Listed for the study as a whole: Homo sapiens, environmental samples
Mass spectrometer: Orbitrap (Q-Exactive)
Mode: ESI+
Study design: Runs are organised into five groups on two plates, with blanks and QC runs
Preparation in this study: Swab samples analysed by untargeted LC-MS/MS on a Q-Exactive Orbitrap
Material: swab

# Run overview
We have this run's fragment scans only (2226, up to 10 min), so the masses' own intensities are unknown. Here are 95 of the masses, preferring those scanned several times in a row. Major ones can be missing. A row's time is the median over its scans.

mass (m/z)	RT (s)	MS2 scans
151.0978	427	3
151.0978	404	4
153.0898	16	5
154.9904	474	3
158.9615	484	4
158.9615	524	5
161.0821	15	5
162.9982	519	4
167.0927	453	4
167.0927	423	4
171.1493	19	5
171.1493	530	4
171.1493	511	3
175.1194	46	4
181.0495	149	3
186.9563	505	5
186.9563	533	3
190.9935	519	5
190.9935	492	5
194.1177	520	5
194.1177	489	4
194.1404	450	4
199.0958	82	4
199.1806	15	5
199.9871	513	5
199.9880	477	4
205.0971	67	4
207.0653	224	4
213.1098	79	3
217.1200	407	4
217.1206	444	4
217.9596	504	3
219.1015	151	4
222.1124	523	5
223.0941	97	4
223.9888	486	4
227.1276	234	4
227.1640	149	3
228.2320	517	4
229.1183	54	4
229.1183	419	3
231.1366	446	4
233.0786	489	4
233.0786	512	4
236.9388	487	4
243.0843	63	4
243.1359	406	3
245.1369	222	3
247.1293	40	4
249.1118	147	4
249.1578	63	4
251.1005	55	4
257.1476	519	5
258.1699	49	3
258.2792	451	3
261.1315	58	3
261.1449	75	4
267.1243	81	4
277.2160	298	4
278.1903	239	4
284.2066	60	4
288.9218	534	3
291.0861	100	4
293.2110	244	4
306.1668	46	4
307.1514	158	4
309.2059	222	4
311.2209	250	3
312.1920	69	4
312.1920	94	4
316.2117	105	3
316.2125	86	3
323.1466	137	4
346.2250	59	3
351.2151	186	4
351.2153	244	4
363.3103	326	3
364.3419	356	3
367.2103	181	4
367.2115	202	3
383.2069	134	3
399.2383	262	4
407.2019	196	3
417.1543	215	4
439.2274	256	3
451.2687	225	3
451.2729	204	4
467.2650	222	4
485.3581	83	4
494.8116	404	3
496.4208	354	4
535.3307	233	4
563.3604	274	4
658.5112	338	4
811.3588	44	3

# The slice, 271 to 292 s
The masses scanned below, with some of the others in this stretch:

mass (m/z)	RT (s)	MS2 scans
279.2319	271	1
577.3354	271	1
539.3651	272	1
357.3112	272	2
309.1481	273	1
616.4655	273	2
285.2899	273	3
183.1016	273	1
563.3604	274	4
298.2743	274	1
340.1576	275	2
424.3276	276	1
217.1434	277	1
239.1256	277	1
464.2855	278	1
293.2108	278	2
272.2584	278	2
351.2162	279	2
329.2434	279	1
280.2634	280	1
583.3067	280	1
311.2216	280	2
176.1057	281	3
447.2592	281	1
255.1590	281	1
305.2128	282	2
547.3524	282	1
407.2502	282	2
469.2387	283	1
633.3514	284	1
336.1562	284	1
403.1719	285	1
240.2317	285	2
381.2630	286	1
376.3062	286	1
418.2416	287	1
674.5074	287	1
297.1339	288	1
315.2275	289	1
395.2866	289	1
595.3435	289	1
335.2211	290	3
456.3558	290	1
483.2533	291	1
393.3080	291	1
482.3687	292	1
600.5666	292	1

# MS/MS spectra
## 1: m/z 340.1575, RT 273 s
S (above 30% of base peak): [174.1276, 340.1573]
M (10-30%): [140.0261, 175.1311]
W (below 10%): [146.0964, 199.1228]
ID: Likely formula C20H23ClN3 ([M]+, ion C20H23ClN3+). Confidence 0.74.
Possible structures for C20H23ClN3 [M]+ (probability):
CC[N+]1=C(C=NN(C)c2ccc(Cl)cc2)C(C)(C)c2ccccc21, p=32%
none of these, p=68%

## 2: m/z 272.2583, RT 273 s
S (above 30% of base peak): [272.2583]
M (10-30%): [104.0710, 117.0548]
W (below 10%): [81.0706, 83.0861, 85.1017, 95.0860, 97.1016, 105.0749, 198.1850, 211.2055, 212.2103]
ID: Composition C16H34NO2+; not identified further. Confidence 1.00.

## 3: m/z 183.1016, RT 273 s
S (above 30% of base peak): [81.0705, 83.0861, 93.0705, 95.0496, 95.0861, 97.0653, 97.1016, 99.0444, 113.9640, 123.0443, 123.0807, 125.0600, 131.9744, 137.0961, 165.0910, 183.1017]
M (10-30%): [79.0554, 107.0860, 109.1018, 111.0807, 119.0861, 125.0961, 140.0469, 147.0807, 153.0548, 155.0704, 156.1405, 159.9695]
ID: Precursor loses H2O to 165.0910, CH2O2 to 137.0961, C2H4O2 to 123.0807, C3H2O3 to 97.1016. Likely formula C10H14O3 ([M+H]+, ion C10H15O3+). Confidence 0.80.

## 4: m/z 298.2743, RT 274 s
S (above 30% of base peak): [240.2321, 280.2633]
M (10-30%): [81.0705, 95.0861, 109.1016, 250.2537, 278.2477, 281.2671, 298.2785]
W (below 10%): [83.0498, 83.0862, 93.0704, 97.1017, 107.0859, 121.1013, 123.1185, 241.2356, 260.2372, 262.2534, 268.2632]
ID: Composition C18H36NO2+; not identified further. Confidence 1.00.

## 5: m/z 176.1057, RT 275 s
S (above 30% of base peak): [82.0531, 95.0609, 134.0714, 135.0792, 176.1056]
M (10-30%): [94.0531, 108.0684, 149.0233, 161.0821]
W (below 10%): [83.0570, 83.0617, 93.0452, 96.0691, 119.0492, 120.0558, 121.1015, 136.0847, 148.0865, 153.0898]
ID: Fragments with one fitting formula: 134.0714 C7H8N3+, 120.0558 C6H6N3+.

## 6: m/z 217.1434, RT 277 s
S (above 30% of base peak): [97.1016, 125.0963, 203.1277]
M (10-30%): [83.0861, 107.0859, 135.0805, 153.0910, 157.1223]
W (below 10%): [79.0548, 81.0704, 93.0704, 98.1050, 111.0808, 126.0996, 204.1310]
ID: Precursor loses C2H4O2 to 157.1223. Tentatively Dimethyl azelate, COC(=O)CCCCCCCC(=O)OC or a related isomer (C11H20O4, [M+H]+). Confidence 0.52. Class: Fatty Acyls.
Possible structures for C11H20O4 [M+H]+ (probability):
Dimethyl azelate, COC(=O)CCCCCCCC(=O)OC, p=50%
10-Methoxy-10-oxodecanoic acid, COC(=O)CCCCCCCCC(=O)O, p=4%
none of these, p=46%

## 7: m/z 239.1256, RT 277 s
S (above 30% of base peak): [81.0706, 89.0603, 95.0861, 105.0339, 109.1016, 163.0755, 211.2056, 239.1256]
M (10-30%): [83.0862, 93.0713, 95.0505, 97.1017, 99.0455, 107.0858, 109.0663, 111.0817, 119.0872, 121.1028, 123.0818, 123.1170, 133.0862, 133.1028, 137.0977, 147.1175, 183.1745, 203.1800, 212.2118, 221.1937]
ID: Comes out with scan 6, and together they fit one molecule, C11H20O4, as [M+H]+ there and [M+Na]+ here. The ion is then C11H20NaO4+.

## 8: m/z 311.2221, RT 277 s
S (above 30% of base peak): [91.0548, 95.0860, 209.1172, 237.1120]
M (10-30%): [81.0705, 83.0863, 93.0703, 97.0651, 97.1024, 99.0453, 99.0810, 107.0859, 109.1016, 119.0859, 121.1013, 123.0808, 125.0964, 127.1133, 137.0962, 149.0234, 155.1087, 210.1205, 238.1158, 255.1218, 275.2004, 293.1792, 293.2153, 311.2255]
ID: Composition C18H31O4+; not identified further. Confidence 1.00.

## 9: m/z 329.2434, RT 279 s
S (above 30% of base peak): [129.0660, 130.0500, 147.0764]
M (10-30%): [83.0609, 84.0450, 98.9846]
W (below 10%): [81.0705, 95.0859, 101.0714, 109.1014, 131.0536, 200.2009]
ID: C17H32N2O4, [M+H]+, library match (level 2). SMILES CCCCCCCCCCCC(=O)NC(CCC(N)=O)C(=O)O Chain, branch and double-bond positions are not determined.

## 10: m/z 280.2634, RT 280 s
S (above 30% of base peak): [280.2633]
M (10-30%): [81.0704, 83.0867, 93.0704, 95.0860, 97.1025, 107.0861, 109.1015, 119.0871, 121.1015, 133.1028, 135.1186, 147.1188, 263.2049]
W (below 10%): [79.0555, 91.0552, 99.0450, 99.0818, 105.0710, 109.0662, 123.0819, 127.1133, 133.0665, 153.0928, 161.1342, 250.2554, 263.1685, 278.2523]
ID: Composition C18H34NO+; not identified further. A better scan would help confirm this.

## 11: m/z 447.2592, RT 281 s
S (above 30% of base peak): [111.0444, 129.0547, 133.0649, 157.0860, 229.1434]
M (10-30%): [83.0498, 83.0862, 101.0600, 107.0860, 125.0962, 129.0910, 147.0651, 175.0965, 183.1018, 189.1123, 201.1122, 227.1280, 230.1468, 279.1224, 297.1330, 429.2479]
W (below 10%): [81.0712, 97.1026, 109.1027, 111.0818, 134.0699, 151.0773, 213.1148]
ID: Likely formula C22H38O9 ([M+H]+, ion C22H39O9+). Confidence 0.96.

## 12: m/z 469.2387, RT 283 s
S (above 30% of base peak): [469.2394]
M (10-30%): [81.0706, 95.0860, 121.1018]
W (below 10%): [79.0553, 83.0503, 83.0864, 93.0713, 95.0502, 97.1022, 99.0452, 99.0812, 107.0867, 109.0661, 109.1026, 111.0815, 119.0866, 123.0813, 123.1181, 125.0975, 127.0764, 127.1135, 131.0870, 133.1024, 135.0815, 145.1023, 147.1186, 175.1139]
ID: Best ion formula, uncertain: C22H38NaO9+. A better scan would help confirm this. Confidence 0.71.

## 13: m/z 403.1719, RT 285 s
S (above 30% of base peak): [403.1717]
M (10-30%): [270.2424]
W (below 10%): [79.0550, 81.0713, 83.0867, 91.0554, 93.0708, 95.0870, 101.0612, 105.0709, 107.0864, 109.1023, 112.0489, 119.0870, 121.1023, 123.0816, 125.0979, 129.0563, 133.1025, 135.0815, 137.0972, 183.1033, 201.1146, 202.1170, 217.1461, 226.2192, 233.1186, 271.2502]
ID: Fragments with one fitting formula: 107.0864 C8H11+, 79.0550 C6H7+.

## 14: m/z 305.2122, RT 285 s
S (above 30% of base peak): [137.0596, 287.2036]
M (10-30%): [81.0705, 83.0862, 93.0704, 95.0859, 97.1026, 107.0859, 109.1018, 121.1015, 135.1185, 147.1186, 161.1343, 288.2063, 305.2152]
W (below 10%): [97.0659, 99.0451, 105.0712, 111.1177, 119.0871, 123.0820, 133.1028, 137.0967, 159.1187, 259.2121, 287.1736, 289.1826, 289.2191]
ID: Composition C19H29O3+; not identified further. A better scan would help confirm this.

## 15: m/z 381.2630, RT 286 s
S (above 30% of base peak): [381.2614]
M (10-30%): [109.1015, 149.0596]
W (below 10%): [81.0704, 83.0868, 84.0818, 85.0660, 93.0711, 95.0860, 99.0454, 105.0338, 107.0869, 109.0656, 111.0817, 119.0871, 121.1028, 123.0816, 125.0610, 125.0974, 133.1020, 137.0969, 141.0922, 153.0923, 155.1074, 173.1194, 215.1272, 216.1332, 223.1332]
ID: Fragments with one fitting formula: 155.1074 C9H15O2+, 109.1015 C8H13+, 109.0656 C7H9O+, 95.0860 C7H11+, 81.0704 C6H9+. Ranked ion formulas (unconfirmed): C22H37O5+ 0.59.

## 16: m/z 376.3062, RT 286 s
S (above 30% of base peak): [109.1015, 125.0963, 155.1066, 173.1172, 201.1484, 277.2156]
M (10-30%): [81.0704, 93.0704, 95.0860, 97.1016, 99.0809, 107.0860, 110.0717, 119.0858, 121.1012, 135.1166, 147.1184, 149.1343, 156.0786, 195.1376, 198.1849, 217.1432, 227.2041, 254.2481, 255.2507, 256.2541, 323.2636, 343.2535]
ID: Composition C20H42NO5+; not identified further. Confidence 0.91.

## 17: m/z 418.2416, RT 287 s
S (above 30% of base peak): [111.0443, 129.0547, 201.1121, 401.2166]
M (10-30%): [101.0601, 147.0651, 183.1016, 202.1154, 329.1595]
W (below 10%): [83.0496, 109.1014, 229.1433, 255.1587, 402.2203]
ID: [M+NH4]+ of C20H32O8. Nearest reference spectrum (AA-BD)2 cylic, O=C1CCCCC(=O)OCCCCOC(=O)CCCCC(=O)OCCCCO1; the fit is partial, so an isomer is as likely.

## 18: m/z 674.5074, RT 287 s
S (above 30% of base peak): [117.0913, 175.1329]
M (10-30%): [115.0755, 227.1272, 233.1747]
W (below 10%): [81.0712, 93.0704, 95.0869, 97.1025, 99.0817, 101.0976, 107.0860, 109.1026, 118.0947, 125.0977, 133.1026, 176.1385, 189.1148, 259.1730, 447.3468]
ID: [M+NH4]+ of C33H68O12; best candidate, uncertain: PPG (11), CC(O)COC(C)COC(C)COC(C)COC(C)COC(C)COC(C)COC(C)COC(C)COC(C)COC(C)CO. Confidence 0.67.
Possible structures for C33H68O12 [M+NH4]+ (probability):
PPG (11), CC(O)COC(C)COC(C)COC(C)COC(C)COC(C)COC(C)COC(C)COC(C)COC(C)COC(C)CO, p=67%
none of these, p=33%

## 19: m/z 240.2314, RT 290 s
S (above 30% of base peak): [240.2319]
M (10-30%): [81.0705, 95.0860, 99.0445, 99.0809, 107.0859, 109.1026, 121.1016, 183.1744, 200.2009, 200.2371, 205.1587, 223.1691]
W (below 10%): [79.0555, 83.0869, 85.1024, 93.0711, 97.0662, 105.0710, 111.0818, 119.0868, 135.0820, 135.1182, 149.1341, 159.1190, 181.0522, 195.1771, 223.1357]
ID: Best ion formula, uncertain: C15H30NO+. A better scan would help confirm this.

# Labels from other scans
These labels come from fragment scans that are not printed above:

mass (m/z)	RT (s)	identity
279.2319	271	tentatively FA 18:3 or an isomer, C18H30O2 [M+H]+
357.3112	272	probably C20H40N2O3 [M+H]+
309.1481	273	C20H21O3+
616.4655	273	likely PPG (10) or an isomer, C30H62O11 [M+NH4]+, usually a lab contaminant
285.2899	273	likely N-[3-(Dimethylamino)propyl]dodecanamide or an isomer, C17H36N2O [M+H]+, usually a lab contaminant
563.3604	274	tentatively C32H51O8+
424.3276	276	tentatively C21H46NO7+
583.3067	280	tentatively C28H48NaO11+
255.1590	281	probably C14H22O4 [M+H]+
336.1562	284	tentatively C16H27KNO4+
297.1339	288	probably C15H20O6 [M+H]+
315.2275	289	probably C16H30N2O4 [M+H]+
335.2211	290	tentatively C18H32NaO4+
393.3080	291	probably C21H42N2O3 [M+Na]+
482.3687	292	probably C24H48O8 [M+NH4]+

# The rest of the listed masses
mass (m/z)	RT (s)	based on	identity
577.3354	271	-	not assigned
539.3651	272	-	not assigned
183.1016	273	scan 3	probably C10H14O3 [M+H]+
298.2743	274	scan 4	C18H36NO2+
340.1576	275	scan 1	probably C20H23ClN3 [M]+
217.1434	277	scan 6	tentatively Dimethyl azelate or an isomer, C11H20O4 [M+H]+
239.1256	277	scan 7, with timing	probably [M+Na]+ of the molecule that gives 217.1434 (tentatively Dimethyl azelate or an isomer)
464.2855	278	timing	probably [M+NH4]+ of the molecule that gives 447.2592 (C22H38O9)
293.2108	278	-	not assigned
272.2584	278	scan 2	C16H34NO2+
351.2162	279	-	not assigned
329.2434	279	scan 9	putatively CCCCCCCCCCCC(=O)NC(CCC(N)=O)C(=O)O or an isomer, C17H32N2O4 [M+H]+
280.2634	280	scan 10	probably C18H34NO+
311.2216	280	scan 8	C18H31O4+
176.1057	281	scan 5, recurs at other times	not assigned (perhaps background, or a peak's tail)
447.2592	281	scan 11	probably C22H38O9 [M+H]+
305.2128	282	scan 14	probably C19H29O3+
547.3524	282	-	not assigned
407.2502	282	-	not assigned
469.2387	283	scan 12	tentatively C22H38NaO9+
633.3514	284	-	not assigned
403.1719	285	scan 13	not assigned
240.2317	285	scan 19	tentatively C15H30NO+
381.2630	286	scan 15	not assigned
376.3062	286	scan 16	C20H42NO5+
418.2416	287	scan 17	tentatively (AA-BD)2 cylic or an isomer, C20H32O8 [M+NH4]+, usually a lab contaminant
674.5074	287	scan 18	tentatively PPG (11), C33H68O12 [M+NH4]+, usually a lab contaminant
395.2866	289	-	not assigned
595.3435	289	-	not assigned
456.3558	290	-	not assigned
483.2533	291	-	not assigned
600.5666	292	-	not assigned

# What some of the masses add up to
- At 277 s, 2 masses probably come from one molecule, tentatively Dimethyl azelate or an isomer (C11H20O4): 217.1434 [M+H]+ and 239.1256 [M+Na]+.
- At 281 s, 2 masses probably come from one molecule, C22H38O9: 447.2592 [M+H]+ and 464.2855 [M+NH4]+.